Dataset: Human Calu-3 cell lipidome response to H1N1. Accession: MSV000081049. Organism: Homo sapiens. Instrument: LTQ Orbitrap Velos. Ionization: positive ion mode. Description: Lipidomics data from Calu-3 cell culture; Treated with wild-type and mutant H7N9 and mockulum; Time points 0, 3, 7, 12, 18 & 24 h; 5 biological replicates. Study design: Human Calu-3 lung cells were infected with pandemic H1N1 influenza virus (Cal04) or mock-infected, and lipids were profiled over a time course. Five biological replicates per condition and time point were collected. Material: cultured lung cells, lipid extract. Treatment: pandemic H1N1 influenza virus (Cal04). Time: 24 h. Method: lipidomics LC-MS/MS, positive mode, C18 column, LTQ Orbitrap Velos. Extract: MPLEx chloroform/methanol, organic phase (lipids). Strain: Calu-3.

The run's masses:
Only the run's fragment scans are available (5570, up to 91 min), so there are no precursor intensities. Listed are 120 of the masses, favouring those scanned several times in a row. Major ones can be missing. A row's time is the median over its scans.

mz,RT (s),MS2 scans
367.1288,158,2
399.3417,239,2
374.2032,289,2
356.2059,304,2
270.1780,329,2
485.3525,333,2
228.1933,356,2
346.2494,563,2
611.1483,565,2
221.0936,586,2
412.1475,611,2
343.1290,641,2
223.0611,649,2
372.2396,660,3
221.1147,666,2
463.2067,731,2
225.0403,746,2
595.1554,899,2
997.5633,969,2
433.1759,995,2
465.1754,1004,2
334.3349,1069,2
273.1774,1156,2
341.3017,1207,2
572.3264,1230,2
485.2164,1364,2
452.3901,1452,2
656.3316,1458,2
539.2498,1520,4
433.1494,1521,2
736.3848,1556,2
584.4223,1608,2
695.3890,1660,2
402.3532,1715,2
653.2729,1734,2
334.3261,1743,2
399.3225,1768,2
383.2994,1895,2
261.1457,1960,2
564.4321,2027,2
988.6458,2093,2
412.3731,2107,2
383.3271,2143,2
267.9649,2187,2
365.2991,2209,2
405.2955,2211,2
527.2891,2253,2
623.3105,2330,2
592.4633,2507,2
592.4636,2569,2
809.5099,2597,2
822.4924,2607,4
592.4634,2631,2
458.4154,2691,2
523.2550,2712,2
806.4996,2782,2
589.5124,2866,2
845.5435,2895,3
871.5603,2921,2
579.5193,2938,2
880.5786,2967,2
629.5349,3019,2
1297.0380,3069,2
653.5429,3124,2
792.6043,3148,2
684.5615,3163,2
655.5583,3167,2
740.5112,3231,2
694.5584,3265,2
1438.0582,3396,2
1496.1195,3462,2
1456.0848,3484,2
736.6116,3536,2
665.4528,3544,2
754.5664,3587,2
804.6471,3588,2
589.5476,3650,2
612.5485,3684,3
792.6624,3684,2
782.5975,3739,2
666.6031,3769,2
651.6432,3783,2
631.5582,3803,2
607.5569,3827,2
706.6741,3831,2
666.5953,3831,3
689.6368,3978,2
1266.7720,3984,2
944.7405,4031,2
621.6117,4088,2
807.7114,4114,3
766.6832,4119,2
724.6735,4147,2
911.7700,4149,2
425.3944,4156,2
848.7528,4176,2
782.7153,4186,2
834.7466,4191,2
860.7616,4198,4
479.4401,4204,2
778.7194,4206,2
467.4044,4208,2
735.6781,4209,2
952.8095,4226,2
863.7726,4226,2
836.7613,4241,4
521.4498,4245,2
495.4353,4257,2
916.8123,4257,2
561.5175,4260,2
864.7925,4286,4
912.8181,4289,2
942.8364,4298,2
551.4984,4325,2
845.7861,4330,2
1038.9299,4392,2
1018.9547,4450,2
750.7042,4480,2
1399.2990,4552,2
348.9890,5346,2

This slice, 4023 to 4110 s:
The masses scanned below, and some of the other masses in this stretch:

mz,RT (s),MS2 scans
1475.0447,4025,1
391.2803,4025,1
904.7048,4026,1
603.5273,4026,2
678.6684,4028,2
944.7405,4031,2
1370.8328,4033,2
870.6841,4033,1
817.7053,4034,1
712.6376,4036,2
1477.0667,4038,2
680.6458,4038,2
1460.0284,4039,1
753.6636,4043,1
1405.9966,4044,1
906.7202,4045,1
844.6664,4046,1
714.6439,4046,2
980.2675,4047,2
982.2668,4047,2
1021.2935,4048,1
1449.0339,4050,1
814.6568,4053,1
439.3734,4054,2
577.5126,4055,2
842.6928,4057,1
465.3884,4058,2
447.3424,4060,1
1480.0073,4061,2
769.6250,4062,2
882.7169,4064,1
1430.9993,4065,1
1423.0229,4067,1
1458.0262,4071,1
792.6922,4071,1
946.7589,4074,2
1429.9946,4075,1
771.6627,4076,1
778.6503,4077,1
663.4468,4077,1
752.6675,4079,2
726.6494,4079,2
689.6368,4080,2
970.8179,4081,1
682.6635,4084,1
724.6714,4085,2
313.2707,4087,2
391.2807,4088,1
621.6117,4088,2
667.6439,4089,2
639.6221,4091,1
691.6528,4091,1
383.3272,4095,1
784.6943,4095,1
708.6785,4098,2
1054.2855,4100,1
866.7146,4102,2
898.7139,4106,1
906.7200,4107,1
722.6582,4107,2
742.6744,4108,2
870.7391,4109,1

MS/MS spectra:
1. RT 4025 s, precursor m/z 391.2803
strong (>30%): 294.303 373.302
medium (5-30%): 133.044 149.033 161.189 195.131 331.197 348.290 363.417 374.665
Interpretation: Tentative composition C24H39O4+. This scan alone may not settle the call. Some main peaks are unassigned, so the spectrum may be mixed.

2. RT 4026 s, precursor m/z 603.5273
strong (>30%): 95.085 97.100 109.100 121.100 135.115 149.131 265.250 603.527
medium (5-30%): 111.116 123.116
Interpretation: C39H71O4+; most likely C39H72O5 as [M+H-H2O]+. No structure assigned. Class: Glycerolipids.
Assigned peaks:
  95.085 = C7H11+
  97.100 = C7H13+
  109.100 = C8H13+
  111.116 = C8H15+
  121.100 = C9H13+
  123.116 = C9H15+
  135.115 = C10H15+
  149.131 = C11H17+
  265.250 = C18H33O+
  603.527 = C39H71O4+ (precursor)

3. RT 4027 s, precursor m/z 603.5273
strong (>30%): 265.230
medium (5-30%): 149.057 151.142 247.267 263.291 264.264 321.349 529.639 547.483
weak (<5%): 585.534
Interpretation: The ion is C39H71O4+. This scan alone may not settle the call.

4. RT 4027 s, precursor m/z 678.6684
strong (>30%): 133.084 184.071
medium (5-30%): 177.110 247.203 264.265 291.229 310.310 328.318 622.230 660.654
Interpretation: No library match. No formula scored well. Low-mass fragments fit 133.084 C6H13O3+. Commonly read as 133.084 (polyethylene glycol unit), though other structures fit.

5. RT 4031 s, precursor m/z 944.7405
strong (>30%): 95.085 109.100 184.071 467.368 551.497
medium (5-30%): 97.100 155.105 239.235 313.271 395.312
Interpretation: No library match. No formula scored well. Low-mass fragments fit 155.105 C9H15O2+, 109.100 C8H13+, 97.100 C7H13+, 95.085 C7H11+.

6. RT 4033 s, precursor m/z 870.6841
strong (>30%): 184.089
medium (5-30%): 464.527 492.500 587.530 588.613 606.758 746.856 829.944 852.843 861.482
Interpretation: Tentative composition C50H97NO8P+. This scan alone may not settle the call.

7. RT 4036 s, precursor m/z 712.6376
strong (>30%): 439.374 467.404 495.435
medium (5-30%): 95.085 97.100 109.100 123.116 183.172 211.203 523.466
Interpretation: Level 3: TG 40:0 | C43H82O6 | [M+NH4]+.
Assigned peaks:
  95.085 = C7H11+
  97.100 = C7H13+
  109.100 = C8H13+
  123.116 = C9H15+
  183.172 = C12H23O+
  211.203 = C14H27O+
  439.374 = C27H51O4+
  467.404 = C29H55O4+
  495.435 = C31H59O4+
  523.466 = C33H63O4+

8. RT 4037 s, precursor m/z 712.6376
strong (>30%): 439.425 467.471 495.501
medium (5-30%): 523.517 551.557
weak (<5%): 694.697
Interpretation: The ion is C43H86NO6+. This scan alone may not settle the call.

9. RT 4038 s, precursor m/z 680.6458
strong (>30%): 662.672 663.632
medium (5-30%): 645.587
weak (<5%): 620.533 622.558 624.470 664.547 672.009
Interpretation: Likely inorganic or metal-containing ion.

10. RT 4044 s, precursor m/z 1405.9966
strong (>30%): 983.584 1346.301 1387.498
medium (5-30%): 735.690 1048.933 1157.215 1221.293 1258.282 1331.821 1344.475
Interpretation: Tentative composition C77H147O17P2+. Another ion of the same compound would help confirm this. Some main peaks are unassigned, so the spectrum may be mixed.

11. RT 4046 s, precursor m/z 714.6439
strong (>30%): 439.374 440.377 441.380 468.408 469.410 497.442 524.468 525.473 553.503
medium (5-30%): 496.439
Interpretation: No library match. No formula scored well.

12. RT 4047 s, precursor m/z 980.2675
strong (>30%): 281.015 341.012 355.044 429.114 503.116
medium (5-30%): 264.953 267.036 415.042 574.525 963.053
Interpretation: Likely siloxane background ion. This scan alone may not settle the call.

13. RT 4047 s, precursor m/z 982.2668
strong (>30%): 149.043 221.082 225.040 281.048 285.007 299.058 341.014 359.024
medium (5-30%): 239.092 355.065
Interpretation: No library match. No formula scored well. Low-mass fragments fit 149.043 C5H9O5+.

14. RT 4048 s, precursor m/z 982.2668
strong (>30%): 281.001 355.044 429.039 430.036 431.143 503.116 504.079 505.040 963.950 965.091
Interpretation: Likely siloxane background ion. This scan alone may not settle the call.

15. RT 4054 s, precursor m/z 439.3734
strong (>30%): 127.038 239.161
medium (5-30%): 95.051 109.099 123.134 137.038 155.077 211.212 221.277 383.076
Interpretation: C27H51O4+; most likely C27H52O5 as [M+H-H2O]+. No structure assigned. Class: Glycerolipids. This scan alone may not settle the call.
Assigned peaks:
  127.038 = C6H7O3+
  239.161 = C14H23O3+

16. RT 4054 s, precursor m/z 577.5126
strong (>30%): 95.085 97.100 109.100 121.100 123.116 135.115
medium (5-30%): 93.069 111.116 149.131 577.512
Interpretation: C37H69O4+; most likely C37H70O5 as [M+H-H2O]+. No structure assigned. Class: Glycerolipids.
Assigned peaks:
  93.069 = C7H9+
  95.085 = C7H11+
  97.100 = C7H13+
  109.100 = C8H13+
  111.116 = C8H15+
  121.100 = C9H13+
  123.116 = C9H15+
  135.115 = C10H15+
  149.131 = C11H17+
  577.512 = C37H69O4+ (precursor)

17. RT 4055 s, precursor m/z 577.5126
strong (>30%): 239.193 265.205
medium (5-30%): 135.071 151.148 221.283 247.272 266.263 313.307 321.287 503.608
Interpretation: The ion is C37H69O4+. This scan alone may not settle the call.

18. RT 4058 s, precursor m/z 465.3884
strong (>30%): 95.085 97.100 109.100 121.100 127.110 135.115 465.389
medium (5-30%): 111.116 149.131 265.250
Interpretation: The ion is C29H53O4+. Class: Glycerolipids.
Assigned peaks:
  95.085 = C7H11+
  97.100 = C7H13+
  109.100 = C8H13+
  111.116 = C8H15+
  121.100 = C9H13+
  127.110 = C8H15O+
  135.115 = C10H15+
  149.131 = C11H17+
  265.250 = C18H33O+
  465.389 = C29H53O4+ (precursor)

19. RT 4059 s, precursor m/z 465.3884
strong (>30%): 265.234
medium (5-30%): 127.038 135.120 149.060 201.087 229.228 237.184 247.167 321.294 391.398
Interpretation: The ion is C29H53O4+. This scan alone may not settle the call. Some main peaks are unassigned, so the spectrum may be mixed.

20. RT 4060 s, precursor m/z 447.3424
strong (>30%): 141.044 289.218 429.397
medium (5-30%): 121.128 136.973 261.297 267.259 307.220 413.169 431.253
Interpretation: Tentative composition C28H47O4+. This scan alone may not settle the call. Some main peaks are unassigned, so the spectrum may be mixed.

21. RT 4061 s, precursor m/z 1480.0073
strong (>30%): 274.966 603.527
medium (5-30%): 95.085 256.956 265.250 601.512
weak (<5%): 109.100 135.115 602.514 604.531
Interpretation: C81H150NaO17P2+; most likely C81H150O17P2 as [M+Na]+. No structure assigned. Class: Glycerophospholipids.
Assigned peaks:
  95.085 = C7H11+
  109.100 = C8H13+
  135.115 = C10H15+
  256.956 = C3H8NaO8P2+
  265.250 = C18H33O+
  274.966 = C3H10NaO9P2+

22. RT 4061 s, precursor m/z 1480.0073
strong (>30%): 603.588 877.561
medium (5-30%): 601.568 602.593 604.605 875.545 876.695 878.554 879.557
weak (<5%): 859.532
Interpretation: Tentative composition C81H150NaO17P2+. This scan alone may not settle the call. Some main peaks are unassigned, so the spectrum may be mixed.

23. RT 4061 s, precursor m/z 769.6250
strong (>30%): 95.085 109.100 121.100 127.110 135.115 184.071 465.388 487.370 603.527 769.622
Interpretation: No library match. No formula scored well. Low-mass fragments fit 135.115 C10H15+, 127.110 C8H15O+, 121.100 C9H13+, 109.100 C8H13+, 95.085 C7H11+.

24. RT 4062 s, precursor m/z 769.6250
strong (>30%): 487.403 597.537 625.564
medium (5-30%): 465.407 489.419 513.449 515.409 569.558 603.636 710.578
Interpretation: Tentative composition C47H86NaO6+. This scan alone may not settle the call.

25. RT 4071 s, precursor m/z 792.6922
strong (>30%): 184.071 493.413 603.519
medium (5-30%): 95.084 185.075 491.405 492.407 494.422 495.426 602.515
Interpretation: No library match. No formula scored well. Low-mass fragments fit 95.084 C7H11+.

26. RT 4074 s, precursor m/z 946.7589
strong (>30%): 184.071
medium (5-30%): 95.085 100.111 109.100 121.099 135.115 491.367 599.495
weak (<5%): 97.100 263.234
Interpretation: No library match. No formula scored well. Low-mass fragments fit 109.100 C8H13+, 100.111 C6H14N+, 95.085 C7H11+.

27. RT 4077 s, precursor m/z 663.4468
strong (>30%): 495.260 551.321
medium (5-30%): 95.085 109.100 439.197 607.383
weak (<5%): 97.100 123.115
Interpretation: Likely Tris(2,4-di-tert-butylphenyl)phosphate, CC(C)(C)c1ccc(OP(=O)(Oc2ccc(C(C)(C)C)cc2C(C)(C)C)Oc2ccc(C(C)(C)C)cc2C(C)(C)C)c(C(C)(C)C)c1 (C42H63O4P, [M+H]+). Class: Organic phosphoric acids and derivatives.
Possible structures for C42H63O4P [M+H]+ (probability):
  80% Tris(2,4-di-tert-butylphenyl)phosphate, CC(C)(C)c1ccc(OP(=O)(Oc2ccc(C(C)(C)C)cc2C(C)(C)C)Oc2ccc(C(C)(C)C)cc2C(C)(C)C)c(C(C)(C)C)c1
  4% tris(3,5-ditert-butylphenyl) phosphate, CC(C)(C)c1cc(OP(=O)(Oc2cc(C(C)(C)C)cc(C(C)(C)C)c2)Oc2cc(C(C)(C)C)cc(C(C)(C)C)c2)cc(C(C)(C)C)c1
  16% not listed
Assigned peaks:
  95.085 = C7H11+
  109.100 = C8H13+
  439.197 = C26H32O4P+
  495.260 = C30H40O4P+
  551.321 = C34H48O4P+
  607.383 = C38H56O4P+ (loss of C4H8)

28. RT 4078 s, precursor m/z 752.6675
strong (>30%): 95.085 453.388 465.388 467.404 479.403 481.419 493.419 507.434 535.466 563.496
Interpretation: triacylglycerol; TG 43:1; C46H86O6; [M+NH4]+. Sum composition; the individual chains are not resolved.
Assigned peaks:
  95.085 = C7H11+
  453.388 = C28H53O4+
  465.388 = C29H53O4+
  467.404 = C29H55O4+
  479.403 = C30H55O4+
  481.419 = C30H57O4+
  493.419 = C31H57O4+
  507.434 = C32H59O4+
  535.466 = C34H63O4+
  563.496 = C36H67O4+

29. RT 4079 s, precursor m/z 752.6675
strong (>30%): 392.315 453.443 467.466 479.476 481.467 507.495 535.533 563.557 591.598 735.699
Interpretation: The ion is C46H90NO6+. This scan alone may not settle the call.

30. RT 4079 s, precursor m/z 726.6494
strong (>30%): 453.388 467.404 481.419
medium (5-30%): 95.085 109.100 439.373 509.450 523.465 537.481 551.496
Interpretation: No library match. No formula scored well. Low-mass fragments fit 109.100 C8H13+, 95.085 C7H11+.

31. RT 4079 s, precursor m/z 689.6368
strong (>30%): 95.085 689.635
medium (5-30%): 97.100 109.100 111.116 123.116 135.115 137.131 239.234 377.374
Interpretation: Tentative composition C45H85O4+.
Assigned peaks:
  95.085 = C7H11+
  97.100 = C7H13+
  109.100 = C8H13+
  111.116 = C8H15+
  123.116 = C9H15+
  135.115 = C10H15+
  137.131 = C10H17+
  239.234 = C16H31O+
  377.374 = C26H49O+
  689.635 = C45H85O4+ (precursor)

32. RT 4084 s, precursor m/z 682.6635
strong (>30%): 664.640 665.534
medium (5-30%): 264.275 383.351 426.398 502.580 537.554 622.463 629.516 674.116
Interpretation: Tentative composition C43H88NO4+. This scan alone may not settle the call.

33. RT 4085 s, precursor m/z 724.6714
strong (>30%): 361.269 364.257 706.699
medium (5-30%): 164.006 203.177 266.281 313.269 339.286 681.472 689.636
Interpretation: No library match. No formula scored well.

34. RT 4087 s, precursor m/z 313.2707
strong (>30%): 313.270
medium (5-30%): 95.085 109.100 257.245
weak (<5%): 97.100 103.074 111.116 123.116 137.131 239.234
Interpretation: The ion is C19H37O3+. Class: Glycerolipids.
Assigned peaks:
  95.085 = C7H11+
  97.100 = C7H13+
  103.074 = C5H11O2+
  109.100 = C8H13+
  111.116 = C8H15+
  123.116 = C9H15+
  137.131 = C10H17+
  239.234 = C16H31O+ (loss of C3H6O2)
  257.245 = C16H33O2+ (loss of C3H4O)
  313.270 = C19H37O3+ (precursor)

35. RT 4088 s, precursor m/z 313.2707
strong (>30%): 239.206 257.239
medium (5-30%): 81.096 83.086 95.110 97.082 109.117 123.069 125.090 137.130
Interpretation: The ion is C19H37O3+. This scan alone may not settle the call. Some main peaks are unassigned, so the spectrum may be mixed.

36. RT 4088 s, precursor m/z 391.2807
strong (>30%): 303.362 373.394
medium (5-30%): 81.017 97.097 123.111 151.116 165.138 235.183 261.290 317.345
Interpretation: Tentative composition C24H39O4+. This scan alone may not settle the call. Some main peaks are unassigned, so the spectrum may be mixed.

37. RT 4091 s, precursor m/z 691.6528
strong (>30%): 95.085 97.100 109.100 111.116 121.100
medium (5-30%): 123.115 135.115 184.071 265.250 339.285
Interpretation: Tentative composition C45H87O4+.
Assigned peaks:
  95.085 = C7H11+
  97.100 = C7H13+
  109.100 = C8H13+
  111.116 = C8H15+
  121.100 = C9H13+
  123.115 = C9H15+
  135.115 = C10H15+
  265.250 = C18H33O+
  339.285 = C21H39O3+

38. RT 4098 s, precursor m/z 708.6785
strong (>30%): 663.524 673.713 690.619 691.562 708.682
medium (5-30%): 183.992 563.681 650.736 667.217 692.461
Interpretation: Tentative composition C45H90NO4+. This scan alone may not settle the call. Some main peaks are unassigned, so the spectrum may be mixed.

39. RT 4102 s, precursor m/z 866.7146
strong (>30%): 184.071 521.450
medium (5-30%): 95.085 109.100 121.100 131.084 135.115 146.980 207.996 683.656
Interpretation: triacylglycerol; TG 52:7; C55H92O6; [M+NH4]+. Sum composition; the individual chains are not resolved.
Assigned peaks:
  95.085 = C7H11+
  109.100 = C8H13+
  121.100 = C9H13+
  131.084 = C10H11+
  135.115 = C10H15+
  521.450 = C33H61O4+

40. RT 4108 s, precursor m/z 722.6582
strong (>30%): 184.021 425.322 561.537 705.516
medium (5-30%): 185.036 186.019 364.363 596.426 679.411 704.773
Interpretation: The ion is C45H88NO5+. This scan alone may not settle the call. Some main peaks are unassigned, so the spectrum may be mixed.

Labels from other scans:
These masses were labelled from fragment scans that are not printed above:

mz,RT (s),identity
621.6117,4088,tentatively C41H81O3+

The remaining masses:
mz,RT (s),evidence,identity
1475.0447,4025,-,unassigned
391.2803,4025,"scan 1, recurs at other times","tentatively C24H39O4+ (the spectrum may be mixed) (perhaps background, or a peak's tail)"
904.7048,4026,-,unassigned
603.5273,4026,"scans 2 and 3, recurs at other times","probably C39H72O5 [M+H-H2O]+ (perhaps background, or a peak's tail)"
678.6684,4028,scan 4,unassigned
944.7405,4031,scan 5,unassigned
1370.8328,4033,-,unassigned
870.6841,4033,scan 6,tentatively C50H97NO8P+
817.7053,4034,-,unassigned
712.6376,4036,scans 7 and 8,"TG 40:0, C43H82O6 [M+NH4]+"
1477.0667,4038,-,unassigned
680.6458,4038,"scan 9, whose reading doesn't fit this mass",unassigned
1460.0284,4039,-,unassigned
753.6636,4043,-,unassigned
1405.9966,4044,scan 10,tentatively C77H147O17P2+ (the spectrum may be mixed)
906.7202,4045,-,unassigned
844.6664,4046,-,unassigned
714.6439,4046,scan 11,unassigned
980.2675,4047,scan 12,probably a siloxane background ion
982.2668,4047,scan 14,probably a siloxane background ion
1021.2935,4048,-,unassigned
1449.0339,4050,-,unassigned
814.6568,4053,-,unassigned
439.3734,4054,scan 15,probably C27H52O5 [M+H-H2O]+
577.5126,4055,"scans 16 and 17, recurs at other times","probably C37H70O5 [M+H-H2O]+ (perhaps background, or a peak's tail)"
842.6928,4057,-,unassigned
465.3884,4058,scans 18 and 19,C29H53O4+
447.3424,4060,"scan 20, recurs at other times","tentatively C28H47O4+ (the spectrum may be mixed) (perhaps background, or a peak's tail)"
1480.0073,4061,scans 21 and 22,probably C81H150O17P2 [M+Na]+
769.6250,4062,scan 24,tentatively C47H86NaO6+
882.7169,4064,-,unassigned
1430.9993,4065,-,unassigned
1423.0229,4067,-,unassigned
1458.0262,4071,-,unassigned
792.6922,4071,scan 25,unassigned
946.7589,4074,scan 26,unassigned
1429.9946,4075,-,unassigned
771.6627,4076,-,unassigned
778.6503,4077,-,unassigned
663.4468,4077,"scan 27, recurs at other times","likely Tris(2,4-di-tert-butylphenyl)phosphate, C42H63O4P [M+H]+, usually a lab contaminant (perhaps background, or a peak's tail)"
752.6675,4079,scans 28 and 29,"TG 43:1, C46H86O6 [M+NH4]+"
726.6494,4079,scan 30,unassigned
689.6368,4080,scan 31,tentatively C45H85O4+
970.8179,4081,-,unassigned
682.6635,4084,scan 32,tentatively C43H88NO4+
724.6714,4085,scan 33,unassigned
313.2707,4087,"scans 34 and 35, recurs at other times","C19H37O3+ (perhaps background, or a peak's tail)"
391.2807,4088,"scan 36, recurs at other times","tentatively C24H39O4+ (the spectrum may be mixed) (perhaps background, or a peak's tail)"
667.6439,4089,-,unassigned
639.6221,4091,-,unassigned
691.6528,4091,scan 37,tentatively C45H87O4+
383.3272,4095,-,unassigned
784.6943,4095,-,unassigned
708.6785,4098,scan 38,tentatively C45H90NO4+ (the spectrum may be mixed)
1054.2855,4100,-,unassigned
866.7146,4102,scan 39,"TG 52:7, C55H92O6 [M+NH4]+"
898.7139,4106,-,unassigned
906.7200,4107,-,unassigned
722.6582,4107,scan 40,probably C45H88NO5+ (the spectrum may be mixed)
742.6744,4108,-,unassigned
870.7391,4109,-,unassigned